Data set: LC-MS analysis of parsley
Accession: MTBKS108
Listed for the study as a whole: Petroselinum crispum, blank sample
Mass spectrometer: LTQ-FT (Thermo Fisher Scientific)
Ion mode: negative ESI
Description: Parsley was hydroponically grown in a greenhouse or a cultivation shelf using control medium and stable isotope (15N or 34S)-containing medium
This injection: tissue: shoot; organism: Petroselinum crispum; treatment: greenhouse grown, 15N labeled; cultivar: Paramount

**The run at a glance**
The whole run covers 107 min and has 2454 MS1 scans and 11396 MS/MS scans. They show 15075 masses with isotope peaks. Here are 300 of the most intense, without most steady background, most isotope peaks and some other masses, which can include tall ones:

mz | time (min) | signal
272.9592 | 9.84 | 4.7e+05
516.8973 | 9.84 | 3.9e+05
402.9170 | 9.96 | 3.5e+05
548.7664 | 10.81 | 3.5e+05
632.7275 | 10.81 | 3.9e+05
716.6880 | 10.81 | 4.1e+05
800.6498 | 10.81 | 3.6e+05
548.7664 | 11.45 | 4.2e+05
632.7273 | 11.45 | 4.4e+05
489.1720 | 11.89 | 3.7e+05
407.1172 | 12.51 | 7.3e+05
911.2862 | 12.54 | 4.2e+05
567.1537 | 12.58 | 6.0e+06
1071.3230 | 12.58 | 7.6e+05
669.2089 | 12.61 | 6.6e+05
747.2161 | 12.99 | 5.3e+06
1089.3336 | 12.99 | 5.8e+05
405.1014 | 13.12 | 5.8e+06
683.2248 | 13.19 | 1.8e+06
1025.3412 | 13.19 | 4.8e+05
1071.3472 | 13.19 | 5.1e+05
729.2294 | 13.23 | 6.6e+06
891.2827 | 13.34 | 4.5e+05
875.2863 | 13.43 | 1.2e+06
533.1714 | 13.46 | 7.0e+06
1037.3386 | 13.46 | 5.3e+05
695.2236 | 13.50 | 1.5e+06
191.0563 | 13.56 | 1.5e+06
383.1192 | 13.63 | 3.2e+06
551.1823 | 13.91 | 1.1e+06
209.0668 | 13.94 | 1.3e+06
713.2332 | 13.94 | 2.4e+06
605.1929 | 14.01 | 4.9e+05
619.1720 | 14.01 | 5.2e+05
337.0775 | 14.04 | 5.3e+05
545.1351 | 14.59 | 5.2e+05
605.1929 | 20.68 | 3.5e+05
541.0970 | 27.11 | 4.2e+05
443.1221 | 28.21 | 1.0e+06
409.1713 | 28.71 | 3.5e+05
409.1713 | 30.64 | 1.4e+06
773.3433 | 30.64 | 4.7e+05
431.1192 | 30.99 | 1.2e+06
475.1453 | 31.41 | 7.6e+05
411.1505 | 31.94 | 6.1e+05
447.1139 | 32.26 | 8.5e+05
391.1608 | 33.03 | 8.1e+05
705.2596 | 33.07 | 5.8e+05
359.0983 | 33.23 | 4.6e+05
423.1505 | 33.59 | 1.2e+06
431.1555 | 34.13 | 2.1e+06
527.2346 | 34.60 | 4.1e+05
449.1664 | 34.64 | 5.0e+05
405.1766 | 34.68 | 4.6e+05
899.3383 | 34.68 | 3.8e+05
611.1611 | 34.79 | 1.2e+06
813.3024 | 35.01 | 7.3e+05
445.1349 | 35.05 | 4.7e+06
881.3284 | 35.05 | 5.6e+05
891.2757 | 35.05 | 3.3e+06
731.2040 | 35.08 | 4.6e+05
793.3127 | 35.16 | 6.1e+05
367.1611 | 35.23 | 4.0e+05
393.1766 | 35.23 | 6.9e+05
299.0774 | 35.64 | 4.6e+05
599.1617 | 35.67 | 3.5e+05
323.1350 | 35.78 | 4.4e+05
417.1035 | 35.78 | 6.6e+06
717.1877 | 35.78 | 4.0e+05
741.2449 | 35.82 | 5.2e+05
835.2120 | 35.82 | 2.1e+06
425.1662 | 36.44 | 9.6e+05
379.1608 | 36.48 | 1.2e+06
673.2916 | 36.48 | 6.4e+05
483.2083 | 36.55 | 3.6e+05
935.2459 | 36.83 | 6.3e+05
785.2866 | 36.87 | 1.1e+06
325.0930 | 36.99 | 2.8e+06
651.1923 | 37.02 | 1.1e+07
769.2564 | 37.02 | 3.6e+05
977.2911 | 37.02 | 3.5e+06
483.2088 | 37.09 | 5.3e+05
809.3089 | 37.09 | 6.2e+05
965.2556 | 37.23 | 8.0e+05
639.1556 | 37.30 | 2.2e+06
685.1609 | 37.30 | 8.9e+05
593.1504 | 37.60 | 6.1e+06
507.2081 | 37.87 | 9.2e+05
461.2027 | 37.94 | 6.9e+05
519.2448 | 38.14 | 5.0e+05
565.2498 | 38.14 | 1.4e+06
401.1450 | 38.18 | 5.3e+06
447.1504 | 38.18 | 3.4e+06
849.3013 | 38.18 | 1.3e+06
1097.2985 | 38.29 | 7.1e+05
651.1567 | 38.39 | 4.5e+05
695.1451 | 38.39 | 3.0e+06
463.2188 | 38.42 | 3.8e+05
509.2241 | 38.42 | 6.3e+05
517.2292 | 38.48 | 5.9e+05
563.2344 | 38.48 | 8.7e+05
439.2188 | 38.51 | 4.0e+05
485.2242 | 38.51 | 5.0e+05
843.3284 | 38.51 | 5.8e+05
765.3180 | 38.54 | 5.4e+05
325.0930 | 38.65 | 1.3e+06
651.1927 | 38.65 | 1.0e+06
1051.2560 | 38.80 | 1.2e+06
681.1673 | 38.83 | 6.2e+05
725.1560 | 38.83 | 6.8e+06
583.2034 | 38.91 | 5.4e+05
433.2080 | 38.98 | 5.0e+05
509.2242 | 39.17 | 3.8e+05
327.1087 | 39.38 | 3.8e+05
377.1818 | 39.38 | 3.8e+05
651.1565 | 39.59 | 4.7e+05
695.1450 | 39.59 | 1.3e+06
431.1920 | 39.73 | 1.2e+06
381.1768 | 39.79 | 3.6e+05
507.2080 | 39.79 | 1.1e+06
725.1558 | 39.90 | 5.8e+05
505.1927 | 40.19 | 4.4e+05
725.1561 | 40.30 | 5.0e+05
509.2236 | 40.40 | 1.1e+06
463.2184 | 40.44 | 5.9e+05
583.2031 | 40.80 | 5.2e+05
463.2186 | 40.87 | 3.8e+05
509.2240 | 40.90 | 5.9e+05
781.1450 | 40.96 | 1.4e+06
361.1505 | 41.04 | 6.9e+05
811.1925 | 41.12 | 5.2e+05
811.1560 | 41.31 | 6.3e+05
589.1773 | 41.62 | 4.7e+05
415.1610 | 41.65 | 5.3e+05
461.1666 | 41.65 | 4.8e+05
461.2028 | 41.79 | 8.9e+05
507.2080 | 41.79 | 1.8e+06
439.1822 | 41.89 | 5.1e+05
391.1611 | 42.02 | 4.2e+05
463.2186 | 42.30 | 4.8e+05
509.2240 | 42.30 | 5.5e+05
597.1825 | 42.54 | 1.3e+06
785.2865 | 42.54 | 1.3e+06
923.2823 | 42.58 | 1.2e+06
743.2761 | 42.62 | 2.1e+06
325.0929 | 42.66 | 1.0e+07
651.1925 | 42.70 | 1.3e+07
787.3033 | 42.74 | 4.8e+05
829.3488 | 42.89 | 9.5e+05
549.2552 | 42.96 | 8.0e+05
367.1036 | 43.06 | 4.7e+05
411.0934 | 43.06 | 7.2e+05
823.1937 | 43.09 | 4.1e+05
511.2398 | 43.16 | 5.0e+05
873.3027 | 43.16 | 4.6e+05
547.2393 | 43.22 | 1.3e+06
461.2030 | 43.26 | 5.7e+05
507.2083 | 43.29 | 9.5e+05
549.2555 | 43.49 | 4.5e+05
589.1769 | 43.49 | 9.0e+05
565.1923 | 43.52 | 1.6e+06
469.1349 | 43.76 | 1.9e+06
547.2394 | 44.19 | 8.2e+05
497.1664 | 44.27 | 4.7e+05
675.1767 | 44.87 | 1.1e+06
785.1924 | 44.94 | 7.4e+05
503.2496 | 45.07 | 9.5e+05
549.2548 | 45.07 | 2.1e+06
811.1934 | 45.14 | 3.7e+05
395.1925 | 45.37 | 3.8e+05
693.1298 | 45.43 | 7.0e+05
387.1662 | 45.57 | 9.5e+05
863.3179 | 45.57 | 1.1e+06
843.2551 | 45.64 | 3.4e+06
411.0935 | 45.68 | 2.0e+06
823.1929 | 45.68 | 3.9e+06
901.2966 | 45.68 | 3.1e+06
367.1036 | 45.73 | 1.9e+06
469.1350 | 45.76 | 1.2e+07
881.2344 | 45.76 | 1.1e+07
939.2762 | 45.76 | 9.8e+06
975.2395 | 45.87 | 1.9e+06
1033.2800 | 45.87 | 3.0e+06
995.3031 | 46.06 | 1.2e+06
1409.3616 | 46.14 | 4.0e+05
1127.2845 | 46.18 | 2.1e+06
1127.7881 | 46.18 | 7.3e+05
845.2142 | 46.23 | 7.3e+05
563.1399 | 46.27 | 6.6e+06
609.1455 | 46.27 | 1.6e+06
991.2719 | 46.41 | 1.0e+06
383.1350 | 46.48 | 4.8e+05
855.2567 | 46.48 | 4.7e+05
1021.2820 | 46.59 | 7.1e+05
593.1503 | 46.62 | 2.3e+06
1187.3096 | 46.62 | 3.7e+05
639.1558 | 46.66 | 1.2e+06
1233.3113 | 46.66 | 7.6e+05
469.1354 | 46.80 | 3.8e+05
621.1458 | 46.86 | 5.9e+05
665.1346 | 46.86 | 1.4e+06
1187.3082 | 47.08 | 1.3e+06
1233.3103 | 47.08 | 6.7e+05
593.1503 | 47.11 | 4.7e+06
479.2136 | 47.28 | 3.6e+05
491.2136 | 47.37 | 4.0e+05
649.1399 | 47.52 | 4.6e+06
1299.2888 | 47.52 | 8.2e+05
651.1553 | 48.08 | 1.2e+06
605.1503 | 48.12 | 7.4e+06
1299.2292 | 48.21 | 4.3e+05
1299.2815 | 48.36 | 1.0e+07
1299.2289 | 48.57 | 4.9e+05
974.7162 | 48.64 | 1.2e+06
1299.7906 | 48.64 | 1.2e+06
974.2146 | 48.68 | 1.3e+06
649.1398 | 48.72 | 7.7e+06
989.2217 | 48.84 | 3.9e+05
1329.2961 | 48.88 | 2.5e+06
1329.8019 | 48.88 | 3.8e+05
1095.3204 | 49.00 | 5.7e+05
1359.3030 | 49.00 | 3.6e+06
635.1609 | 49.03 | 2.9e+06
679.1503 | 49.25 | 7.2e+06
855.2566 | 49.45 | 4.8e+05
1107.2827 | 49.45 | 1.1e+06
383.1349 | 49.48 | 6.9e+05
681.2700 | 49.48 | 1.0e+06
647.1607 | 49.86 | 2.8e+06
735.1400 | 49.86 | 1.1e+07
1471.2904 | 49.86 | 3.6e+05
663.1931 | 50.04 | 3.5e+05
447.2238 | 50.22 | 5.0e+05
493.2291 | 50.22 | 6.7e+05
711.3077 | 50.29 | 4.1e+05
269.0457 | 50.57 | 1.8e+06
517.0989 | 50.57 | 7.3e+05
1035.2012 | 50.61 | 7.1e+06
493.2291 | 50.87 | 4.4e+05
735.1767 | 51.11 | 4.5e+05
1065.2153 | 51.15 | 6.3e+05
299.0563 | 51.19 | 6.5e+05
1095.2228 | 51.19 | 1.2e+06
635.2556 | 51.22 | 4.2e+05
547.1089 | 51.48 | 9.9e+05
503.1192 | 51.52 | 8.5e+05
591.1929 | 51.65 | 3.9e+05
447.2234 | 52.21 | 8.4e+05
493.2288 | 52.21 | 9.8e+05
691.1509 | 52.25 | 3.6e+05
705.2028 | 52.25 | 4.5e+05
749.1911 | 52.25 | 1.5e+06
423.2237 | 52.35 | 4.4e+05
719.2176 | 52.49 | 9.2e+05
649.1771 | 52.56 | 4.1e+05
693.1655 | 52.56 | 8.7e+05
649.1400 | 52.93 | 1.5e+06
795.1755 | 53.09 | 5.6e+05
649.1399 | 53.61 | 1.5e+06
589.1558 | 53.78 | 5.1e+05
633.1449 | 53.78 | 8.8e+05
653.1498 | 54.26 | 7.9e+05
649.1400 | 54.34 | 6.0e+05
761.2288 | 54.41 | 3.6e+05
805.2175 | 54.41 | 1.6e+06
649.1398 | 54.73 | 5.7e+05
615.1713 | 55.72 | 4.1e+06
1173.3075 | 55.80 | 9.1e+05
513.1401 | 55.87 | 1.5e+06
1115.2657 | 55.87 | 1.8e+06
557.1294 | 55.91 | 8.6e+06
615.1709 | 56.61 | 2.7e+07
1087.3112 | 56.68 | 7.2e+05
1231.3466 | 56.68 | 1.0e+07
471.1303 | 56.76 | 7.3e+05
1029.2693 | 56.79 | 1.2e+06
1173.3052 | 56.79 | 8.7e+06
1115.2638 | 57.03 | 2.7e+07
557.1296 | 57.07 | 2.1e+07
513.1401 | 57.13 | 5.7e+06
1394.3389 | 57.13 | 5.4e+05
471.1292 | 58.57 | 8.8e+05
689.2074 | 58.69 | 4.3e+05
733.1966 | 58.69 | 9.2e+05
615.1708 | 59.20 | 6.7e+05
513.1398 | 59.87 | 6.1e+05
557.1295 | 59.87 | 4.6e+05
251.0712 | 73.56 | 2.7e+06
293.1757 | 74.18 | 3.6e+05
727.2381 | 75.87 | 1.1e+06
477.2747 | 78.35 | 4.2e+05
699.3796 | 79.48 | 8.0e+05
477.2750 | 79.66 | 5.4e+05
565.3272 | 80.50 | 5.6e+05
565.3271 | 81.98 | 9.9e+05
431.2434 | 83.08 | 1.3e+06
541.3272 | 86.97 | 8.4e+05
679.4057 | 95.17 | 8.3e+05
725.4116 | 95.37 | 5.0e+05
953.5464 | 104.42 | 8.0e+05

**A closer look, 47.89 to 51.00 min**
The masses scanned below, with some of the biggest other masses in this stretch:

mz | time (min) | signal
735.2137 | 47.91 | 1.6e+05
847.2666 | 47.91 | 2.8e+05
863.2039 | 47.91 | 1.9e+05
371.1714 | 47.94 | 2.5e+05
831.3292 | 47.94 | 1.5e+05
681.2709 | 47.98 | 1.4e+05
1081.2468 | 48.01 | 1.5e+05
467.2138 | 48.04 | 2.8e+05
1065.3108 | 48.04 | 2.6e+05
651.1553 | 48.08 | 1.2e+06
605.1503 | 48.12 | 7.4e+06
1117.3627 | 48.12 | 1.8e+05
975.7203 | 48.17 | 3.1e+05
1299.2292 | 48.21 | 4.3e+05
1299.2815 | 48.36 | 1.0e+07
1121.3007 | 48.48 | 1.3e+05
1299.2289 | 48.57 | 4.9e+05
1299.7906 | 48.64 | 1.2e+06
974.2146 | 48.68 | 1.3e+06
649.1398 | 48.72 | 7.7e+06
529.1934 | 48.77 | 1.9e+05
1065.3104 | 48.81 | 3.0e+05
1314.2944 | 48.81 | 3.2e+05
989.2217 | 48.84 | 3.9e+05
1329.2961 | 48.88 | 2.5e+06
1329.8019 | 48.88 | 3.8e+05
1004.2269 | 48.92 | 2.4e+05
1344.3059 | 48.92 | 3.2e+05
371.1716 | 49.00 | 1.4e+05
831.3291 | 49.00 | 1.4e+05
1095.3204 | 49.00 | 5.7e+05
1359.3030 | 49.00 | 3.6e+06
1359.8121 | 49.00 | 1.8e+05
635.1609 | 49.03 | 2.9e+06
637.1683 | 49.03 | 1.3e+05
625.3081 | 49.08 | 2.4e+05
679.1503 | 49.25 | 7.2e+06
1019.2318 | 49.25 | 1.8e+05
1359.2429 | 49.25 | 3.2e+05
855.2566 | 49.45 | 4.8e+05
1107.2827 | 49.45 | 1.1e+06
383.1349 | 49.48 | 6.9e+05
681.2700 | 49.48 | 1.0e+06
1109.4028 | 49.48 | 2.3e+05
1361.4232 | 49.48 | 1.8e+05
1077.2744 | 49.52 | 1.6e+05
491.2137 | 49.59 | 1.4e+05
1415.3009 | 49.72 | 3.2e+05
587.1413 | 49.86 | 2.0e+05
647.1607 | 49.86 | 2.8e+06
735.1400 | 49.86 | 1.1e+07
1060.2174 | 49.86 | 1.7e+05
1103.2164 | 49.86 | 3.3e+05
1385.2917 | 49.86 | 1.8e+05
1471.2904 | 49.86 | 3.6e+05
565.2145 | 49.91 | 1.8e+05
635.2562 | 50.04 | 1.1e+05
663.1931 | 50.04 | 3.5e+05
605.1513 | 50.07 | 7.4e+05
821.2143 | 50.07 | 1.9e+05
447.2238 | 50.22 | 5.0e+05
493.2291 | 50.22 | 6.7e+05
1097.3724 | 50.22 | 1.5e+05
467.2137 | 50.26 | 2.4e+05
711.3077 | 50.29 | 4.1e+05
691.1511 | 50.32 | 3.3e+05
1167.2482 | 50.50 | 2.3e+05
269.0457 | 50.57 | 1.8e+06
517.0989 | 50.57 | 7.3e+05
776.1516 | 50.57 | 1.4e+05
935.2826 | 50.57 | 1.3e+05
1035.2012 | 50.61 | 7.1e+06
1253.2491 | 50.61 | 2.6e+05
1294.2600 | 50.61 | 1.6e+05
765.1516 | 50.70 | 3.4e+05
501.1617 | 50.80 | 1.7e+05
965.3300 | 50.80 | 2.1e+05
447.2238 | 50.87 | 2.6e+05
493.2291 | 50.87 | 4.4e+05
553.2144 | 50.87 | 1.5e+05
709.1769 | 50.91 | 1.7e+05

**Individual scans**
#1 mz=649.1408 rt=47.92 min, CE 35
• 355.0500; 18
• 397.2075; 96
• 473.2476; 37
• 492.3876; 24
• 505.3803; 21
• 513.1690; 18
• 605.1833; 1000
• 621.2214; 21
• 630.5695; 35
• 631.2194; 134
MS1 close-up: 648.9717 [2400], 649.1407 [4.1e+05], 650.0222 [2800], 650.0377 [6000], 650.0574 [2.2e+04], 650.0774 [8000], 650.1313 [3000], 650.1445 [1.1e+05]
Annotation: Best ion formula, uncertain: C29H29O17-. This ion alone may not settle the call. Some main peaks are unassigned, so the spectrum may be mixed.

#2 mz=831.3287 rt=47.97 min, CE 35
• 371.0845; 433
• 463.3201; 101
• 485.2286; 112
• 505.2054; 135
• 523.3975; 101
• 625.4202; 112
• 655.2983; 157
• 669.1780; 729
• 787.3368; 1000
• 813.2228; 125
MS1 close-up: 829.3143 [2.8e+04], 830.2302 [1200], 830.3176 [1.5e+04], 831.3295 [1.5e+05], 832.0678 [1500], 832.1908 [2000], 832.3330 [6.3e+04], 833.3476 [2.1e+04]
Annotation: Best ion formula, uncertain: C38H55O20-. Estimated probability 0.88.
Peak formulas, by exact mass: 371.0845 = C12H19O13- | 463.3201 = C31H43O3- | 655.2983 = C32H47O14- | 787.3368 = C37H55O18- loss of CO2

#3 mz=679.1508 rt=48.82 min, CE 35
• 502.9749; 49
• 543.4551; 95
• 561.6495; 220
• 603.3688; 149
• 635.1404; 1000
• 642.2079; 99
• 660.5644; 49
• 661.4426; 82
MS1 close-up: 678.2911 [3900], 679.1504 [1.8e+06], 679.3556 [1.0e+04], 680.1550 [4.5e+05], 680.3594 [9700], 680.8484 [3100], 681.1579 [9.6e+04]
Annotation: Best ion formula, uncertain: C30H31O18-. This scan alone may not settle the call. Some main peaks are unassigned, so the spectrum may be mixed.

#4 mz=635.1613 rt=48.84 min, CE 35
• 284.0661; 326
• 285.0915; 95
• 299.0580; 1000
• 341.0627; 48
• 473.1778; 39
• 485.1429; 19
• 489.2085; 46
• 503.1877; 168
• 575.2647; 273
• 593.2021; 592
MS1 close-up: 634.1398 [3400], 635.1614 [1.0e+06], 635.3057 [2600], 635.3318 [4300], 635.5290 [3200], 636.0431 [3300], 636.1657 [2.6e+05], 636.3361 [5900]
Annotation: Best ion formula, uncertain: C29H31O16-. This scan alone may not settle the call. Some main peaks are unassigned, so the spectrum may be mixed.

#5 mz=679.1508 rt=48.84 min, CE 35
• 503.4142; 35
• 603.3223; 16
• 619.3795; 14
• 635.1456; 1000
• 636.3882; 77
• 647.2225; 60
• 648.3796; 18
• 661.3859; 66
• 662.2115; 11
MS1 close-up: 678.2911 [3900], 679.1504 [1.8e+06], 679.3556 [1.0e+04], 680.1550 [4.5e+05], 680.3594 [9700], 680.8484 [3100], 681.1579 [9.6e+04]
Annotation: Best ion formula, uncertain: C30H31O18-. This scan alone may not settle the call. Some main peaks are unassigned, so the spectrum may be mixed.

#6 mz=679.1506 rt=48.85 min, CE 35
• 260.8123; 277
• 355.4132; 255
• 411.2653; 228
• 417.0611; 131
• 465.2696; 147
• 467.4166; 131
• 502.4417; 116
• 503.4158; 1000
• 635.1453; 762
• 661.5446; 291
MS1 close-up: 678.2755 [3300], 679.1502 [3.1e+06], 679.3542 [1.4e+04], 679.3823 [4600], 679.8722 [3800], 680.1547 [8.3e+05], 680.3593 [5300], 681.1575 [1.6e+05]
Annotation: Best ion formula, uncertain: C30H31O18-. This scan alone may not settle the call. Some main peaks are unassigned, so the spectrum may be mixed.

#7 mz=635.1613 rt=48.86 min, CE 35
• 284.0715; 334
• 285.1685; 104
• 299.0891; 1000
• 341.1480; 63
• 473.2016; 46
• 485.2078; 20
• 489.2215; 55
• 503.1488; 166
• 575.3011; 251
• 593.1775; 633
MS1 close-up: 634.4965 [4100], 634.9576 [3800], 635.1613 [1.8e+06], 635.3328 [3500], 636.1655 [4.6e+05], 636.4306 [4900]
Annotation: Best ion formula, uncertain: C29H31O16-. This scan alone may not settle the call.

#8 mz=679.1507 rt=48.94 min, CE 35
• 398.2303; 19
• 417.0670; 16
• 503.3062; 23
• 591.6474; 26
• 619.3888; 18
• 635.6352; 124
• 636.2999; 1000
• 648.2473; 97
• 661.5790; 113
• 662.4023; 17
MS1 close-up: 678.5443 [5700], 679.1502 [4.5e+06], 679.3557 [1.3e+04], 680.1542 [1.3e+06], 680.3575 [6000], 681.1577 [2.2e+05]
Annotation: Best ion formula, uncertain: C30H31O18-. This scan alone may not settle the call. Some main peaks are unassigned, so the spectrum may be mixed.

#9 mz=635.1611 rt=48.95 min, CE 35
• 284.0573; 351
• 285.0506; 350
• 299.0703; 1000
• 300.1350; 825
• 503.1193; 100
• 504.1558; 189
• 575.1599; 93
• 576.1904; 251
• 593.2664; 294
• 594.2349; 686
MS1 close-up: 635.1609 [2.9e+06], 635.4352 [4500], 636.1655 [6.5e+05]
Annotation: Best ion formula, uncertain: C29H31O16-. This scan alone may not settle the call. Some main peaks are unassigned, so the spectrum may be mixed.

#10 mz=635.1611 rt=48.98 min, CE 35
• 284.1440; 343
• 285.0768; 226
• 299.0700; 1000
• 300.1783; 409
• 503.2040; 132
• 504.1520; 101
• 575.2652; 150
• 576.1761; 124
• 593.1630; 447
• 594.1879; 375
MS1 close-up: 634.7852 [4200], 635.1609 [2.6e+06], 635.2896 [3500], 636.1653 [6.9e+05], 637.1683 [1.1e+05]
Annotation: Best ion formula, uncertain: C29H31O16-. This scan alone may not settle the call.

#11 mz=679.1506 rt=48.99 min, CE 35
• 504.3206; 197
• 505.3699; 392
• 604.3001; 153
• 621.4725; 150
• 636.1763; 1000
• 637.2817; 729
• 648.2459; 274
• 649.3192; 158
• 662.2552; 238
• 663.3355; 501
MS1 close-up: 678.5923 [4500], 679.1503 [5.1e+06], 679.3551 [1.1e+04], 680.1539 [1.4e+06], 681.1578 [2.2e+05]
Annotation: Best ion formula, uncertain: C30H31O18-. Some main peaks are unassigned, so the spectrum may be mixed.

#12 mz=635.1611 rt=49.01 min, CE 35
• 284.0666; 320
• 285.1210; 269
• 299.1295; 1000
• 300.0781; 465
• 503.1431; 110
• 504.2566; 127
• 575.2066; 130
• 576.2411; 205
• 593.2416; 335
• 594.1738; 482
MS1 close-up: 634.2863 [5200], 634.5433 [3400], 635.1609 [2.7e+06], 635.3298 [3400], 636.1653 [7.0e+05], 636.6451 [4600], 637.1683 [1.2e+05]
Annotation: Best ion formula, uncertain: C29H31O16-.

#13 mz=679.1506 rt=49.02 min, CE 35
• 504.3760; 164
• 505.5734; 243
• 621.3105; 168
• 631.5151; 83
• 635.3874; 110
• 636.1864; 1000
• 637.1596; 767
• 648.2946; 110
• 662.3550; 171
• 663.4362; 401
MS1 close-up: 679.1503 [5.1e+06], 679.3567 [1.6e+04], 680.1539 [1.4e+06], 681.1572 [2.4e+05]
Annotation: Ion formula C30H31O18-; adduct and structure open. This scan alone may not settle the call. Some main peaks are unassigned, so the spectrum may be mixed.

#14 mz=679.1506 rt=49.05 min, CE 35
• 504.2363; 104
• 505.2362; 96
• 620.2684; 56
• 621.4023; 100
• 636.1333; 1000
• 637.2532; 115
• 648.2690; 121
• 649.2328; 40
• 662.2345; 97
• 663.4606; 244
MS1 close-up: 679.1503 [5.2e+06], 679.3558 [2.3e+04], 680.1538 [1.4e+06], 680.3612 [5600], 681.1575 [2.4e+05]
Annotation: Ion formula C30H31O18-; adduct and structure open. This scan alone may not settle the call. Estimated probability 0.90.
Peak formulas, by exact mass: 636.1333 = C28H28O17-•

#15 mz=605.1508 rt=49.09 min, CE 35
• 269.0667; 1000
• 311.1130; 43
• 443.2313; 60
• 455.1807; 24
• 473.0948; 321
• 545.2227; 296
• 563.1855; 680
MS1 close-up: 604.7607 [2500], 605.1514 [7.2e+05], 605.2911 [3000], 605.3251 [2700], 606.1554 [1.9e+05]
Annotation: Ion formula C28H29O15-; adduct and structure open. Estimated probability 0.97.
Peak formulas, by exact mass: 269.0667 = C12H13O7- | 311.1130 = C15H19O7- | 473.0948 = C19H21O14-

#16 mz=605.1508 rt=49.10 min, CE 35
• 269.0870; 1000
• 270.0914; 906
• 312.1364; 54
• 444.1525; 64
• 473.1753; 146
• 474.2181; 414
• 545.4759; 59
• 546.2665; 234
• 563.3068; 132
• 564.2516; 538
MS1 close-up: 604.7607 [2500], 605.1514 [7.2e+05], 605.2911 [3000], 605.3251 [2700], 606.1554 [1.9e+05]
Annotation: Ion formula C28H29O15-; adduct and structure open. This scan alone may not settle the call.

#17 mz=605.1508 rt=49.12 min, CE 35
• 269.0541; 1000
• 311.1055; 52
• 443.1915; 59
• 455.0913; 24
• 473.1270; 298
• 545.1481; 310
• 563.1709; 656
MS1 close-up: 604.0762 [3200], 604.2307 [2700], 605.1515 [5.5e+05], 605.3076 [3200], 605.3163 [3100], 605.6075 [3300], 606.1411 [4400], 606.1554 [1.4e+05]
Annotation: Best ion formula, uncertain: C28H29O15-. This scan alone may not settle the call. Some main peaks are unassigned, so the spectrum may be mixed.

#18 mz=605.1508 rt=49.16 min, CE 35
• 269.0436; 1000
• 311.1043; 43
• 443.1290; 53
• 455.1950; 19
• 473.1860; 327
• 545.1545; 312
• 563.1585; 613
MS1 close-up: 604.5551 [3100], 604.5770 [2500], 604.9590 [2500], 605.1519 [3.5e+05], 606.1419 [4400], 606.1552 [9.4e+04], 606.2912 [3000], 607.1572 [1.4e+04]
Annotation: Best ion formula, uncertain: C28H29O15-. This scan alone may not settle the call.

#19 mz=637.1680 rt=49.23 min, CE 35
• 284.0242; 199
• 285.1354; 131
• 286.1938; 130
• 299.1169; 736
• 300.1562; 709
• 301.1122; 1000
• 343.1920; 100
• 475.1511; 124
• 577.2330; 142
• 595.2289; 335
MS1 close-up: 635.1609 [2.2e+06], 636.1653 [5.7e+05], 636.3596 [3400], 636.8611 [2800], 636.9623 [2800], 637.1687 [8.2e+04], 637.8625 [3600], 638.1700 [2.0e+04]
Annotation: Best ion formula, uncertain: C29H31O16-. The selected precursor is its M+2 isotope peak.

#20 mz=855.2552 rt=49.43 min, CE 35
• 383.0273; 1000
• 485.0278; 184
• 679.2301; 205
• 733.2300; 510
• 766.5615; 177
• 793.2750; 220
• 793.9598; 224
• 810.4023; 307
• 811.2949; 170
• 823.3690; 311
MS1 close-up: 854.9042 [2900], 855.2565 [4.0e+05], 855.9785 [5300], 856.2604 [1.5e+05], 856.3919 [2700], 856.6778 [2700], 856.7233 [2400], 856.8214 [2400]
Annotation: Best ion formula, uncertain: C38H47O22-. Some main peaks are unassigned, so the spectrum may be mixed.

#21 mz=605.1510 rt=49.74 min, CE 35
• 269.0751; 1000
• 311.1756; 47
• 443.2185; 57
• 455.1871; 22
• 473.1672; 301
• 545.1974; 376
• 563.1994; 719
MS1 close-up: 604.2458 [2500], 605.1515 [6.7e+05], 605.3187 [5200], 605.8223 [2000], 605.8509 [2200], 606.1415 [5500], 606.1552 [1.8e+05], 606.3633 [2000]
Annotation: Best ion formula, uncertain: C28H29O15-. This scan alone may not settle the call. Some main peaks are unassigned, so the spectrum may be mixed.

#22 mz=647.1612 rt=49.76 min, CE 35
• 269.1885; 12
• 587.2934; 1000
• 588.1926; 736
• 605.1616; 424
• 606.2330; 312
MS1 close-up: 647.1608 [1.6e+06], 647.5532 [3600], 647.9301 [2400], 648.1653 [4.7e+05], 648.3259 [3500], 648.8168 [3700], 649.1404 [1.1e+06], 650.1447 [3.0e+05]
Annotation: Ion formula C30H31O16-; adduct and structure open. This scan alone may not settle the call. Some main peaks are unassigned, so the spectrum may be mixed.

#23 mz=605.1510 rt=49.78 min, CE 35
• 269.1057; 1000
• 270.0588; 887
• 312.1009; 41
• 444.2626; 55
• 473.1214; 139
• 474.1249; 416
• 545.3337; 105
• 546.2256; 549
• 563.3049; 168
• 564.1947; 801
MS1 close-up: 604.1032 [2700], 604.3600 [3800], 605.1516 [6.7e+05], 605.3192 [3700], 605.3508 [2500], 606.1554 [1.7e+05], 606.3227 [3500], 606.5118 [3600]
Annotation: Ion formula C28H29O15-; adduct and structure open. This scan alone may not settle the call. Some main peaks are unassigned, so the spectrum may be mixed.

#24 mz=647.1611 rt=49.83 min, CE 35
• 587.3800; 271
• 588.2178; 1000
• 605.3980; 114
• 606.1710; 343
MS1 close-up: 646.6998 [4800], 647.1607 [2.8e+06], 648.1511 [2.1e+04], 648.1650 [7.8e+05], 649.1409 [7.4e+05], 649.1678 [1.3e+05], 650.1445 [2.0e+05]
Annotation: Ion formula C30H31O16-; adduct and structure open. This scan alone may not settle the call. Some main peaks are unassigned, so the spectrum may be mixed.

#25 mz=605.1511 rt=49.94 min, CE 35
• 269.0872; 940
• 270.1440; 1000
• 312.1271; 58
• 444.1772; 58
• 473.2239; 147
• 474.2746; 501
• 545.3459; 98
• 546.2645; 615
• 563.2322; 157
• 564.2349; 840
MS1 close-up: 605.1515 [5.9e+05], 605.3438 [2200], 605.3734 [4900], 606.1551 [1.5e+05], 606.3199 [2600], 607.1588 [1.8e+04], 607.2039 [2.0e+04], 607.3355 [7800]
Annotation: Best ion formula, uncertain: C28H29O15-. Some main peaks are unassigned, so the spectrum may be mixed.

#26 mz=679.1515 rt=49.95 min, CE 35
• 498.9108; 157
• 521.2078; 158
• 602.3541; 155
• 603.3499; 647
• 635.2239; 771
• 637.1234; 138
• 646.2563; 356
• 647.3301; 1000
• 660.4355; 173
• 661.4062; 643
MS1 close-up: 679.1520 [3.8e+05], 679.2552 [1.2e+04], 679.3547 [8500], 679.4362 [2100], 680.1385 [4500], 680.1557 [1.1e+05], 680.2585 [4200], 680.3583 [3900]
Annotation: Best ion formula, uncertain: C30H31O18-. Some main peaks are unassigned, so the spectrum may be mixed.

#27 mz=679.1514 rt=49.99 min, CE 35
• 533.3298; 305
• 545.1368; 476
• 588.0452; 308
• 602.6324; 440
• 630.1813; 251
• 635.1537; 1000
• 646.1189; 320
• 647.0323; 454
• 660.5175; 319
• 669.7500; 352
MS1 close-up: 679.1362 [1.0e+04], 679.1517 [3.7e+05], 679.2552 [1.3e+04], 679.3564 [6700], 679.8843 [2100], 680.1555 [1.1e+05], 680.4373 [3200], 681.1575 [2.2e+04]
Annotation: Best ion formula, uncertain: C30H31O18-. Some main peaks are unassigned, so the spectrum may be mixed.

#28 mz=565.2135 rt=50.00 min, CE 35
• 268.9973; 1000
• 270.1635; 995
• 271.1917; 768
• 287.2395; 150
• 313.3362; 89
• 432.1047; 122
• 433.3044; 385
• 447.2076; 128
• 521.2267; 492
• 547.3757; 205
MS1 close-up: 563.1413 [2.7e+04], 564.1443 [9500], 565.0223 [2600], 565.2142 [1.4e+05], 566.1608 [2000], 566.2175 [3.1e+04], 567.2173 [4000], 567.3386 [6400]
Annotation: Formula: undetermined. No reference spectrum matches.

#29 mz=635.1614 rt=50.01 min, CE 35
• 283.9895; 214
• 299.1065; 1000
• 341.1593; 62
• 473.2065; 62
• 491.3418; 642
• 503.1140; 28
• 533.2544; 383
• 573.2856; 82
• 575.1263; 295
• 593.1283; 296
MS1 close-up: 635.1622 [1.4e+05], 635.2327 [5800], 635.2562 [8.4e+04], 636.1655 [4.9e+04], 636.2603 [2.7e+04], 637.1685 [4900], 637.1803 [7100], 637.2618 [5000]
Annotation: Best ion formula, uncertain: C29H31O16-. This scan alone may not settle the call. Some main peaks are unassigned, so the spectrum may be mixed.

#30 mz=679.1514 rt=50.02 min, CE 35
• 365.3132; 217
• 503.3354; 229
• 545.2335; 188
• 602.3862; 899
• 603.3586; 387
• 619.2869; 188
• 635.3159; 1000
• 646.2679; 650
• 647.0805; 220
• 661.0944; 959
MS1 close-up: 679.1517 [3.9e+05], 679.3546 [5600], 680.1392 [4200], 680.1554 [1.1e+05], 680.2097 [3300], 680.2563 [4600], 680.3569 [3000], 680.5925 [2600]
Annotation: Best ion formula, uncertain: C30H31O18-. Some main peaks are unassigned, so the spectrum may be mixed.

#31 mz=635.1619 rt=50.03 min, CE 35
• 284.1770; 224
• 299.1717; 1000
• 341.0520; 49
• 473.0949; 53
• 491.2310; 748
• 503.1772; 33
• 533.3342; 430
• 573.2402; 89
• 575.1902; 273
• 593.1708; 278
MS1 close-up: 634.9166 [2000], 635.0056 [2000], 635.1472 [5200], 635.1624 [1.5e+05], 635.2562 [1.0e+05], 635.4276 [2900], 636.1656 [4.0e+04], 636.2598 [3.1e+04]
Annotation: Best ion formula, uncertain: C29H31O16-. This scan alone may not settle the call. Some main peaks are unassigned, so the spectrum may be mixed.

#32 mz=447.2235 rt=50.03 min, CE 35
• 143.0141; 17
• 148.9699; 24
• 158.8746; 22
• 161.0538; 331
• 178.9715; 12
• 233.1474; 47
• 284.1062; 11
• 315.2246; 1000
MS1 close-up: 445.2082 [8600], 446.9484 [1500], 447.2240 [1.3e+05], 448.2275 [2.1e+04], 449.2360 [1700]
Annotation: Best ion formula, uncertain: C21H35O10-. This ion alone may not settle the call. Some main peaks are unassigned, so the spectrum may be mixed.

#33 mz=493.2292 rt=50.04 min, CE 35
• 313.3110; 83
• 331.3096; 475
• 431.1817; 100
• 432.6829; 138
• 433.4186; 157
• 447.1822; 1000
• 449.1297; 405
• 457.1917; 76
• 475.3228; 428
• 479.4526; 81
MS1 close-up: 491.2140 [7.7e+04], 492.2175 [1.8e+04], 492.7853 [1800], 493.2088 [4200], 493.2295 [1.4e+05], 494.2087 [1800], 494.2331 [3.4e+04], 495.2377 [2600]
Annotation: Best ion formula, uncertain: C22H37O12-. This scan alone may not settle the call. Some main peaks are unassigned, so the spectrum may be mixed.

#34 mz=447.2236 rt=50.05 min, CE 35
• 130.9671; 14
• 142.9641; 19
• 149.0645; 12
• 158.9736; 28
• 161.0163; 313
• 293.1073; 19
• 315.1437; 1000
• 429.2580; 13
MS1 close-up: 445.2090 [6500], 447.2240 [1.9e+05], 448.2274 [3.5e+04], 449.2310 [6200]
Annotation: Likely formula C21H36O10 ([M-H]-, ion C21H35O10-). This ion alone may not settle the call. Estimated probability 0.75.
Peak formulas, by exact mass: 315.1437 = C15H23O7-

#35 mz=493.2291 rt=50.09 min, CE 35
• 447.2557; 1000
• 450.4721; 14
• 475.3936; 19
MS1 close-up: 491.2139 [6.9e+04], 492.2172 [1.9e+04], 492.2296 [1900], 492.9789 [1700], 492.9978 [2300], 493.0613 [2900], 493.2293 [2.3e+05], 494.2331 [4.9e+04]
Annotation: Appears at about the same time as scan 34, and together they fit one molecule, C21H36O10, as [M-H]- there and [M+HCOO]- here. The ion is then C22H37O12-.

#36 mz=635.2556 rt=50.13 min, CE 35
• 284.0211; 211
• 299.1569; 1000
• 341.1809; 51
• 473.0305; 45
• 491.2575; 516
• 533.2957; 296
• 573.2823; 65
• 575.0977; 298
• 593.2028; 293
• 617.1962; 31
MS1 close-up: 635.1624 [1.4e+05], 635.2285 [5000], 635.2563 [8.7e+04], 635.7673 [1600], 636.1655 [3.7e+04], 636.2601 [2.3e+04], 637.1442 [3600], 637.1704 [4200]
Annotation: Tentative formulas, best first: C36H38F3N2O3S- 0.43. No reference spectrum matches. The spectrum may be mixed.

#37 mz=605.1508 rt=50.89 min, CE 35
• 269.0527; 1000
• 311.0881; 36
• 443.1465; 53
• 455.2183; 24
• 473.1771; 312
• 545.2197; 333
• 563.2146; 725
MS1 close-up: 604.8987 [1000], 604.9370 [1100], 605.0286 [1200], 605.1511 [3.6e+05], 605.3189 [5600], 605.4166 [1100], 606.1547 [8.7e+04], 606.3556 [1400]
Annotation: Best ion formula, uncertain: C28H29O15-.

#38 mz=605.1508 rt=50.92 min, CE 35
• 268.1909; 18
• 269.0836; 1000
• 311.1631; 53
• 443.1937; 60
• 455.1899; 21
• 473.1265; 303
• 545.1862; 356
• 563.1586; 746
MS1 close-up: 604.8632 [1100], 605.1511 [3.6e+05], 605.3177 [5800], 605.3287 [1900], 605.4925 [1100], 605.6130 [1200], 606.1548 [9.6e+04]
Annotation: Best ion formula, uncertain: C28H29O15-. This scan alone may not settle the call.

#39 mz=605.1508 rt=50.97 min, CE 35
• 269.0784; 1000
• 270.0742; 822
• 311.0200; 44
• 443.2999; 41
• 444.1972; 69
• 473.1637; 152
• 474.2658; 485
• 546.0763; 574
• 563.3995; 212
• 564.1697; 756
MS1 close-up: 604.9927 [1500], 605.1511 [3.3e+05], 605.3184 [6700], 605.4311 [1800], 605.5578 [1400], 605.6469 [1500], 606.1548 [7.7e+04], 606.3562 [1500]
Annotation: Best ion formula, uncertain: C28H29O15-. This scan alone may not settle the call. Some main peaks are unassigned, so the spectrum may be mixed.

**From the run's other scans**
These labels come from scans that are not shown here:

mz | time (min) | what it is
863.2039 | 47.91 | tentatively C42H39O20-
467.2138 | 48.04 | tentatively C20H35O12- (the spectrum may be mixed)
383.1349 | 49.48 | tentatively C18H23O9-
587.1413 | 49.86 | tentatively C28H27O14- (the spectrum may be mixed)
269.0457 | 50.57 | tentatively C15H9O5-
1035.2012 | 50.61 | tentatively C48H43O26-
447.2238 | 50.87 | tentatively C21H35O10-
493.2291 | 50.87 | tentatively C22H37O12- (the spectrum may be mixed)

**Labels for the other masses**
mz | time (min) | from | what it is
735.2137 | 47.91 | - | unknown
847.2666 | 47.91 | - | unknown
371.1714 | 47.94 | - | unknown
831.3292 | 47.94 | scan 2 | tentatively C38H55O20-
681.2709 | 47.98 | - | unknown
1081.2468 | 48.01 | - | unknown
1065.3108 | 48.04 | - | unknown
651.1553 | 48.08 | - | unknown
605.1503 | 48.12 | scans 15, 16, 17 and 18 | C28H29O15-
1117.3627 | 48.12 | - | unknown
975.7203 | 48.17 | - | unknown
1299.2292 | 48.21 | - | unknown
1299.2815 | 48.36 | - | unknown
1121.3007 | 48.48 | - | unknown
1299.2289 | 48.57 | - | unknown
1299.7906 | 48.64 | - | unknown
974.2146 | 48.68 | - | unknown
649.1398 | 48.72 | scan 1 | tentatively C29H29O17- (the spectrum may be mixed)
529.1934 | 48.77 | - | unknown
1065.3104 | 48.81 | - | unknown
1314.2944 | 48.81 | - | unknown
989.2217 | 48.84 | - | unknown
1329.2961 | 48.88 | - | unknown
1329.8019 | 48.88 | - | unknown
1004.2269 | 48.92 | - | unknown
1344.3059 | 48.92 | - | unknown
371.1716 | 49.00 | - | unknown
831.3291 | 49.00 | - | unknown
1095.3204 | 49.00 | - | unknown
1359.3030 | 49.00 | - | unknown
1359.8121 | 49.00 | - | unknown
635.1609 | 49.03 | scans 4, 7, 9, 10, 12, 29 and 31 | tentatively C29H31O16- (the spectrum may be mixed)
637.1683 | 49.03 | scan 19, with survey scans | probably an isotope peak of 635.1609
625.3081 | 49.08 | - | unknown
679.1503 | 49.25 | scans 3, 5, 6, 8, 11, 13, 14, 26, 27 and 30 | tentatively C30H31O18- (the spectrum may be mixed)
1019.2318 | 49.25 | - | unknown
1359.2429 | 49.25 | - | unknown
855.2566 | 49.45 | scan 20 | tentatively C38H47O22- (the spectrum may be mixed)
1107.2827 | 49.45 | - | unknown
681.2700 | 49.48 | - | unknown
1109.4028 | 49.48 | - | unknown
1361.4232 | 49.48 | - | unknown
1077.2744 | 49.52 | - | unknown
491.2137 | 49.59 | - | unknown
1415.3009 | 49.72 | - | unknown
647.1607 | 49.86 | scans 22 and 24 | probably C30H31O16- (the spectrum may be mixed)
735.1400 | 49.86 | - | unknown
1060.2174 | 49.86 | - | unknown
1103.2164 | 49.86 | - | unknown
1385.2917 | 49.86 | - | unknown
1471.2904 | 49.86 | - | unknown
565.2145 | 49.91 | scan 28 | unknown
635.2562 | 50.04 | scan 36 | unknown
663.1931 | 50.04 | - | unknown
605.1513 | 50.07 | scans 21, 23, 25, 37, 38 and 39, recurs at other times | tentatively C28H29O15- (the spectrum may be mixed) (perhaps background, or a peak's tail)
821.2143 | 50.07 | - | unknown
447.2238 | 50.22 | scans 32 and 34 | probably C21H36O10 [M-H]-
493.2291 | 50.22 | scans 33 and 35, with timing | probably [M+HCOO]- of the molecule that gives 447.2238 (C21H36O10)
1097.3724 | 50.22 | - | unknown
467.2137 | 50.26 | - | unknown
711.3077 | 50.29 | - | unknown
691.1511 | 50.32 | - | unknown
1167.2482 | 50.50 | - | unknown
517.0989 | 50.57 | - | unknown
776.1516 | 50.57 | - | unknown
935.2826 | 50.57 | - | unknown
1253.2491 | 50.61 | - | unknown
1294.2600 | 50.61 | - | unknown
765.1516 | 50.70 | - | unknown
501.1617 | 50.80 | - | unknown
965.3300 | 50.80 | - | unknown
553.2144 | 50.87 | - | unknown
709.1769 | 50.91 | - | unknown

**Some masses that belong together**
- At 50.22 min, 2 masses probably come from one molecule, C21H36O10: 447.2238 [M-H]- and 493.2291 [M+HCOO]-.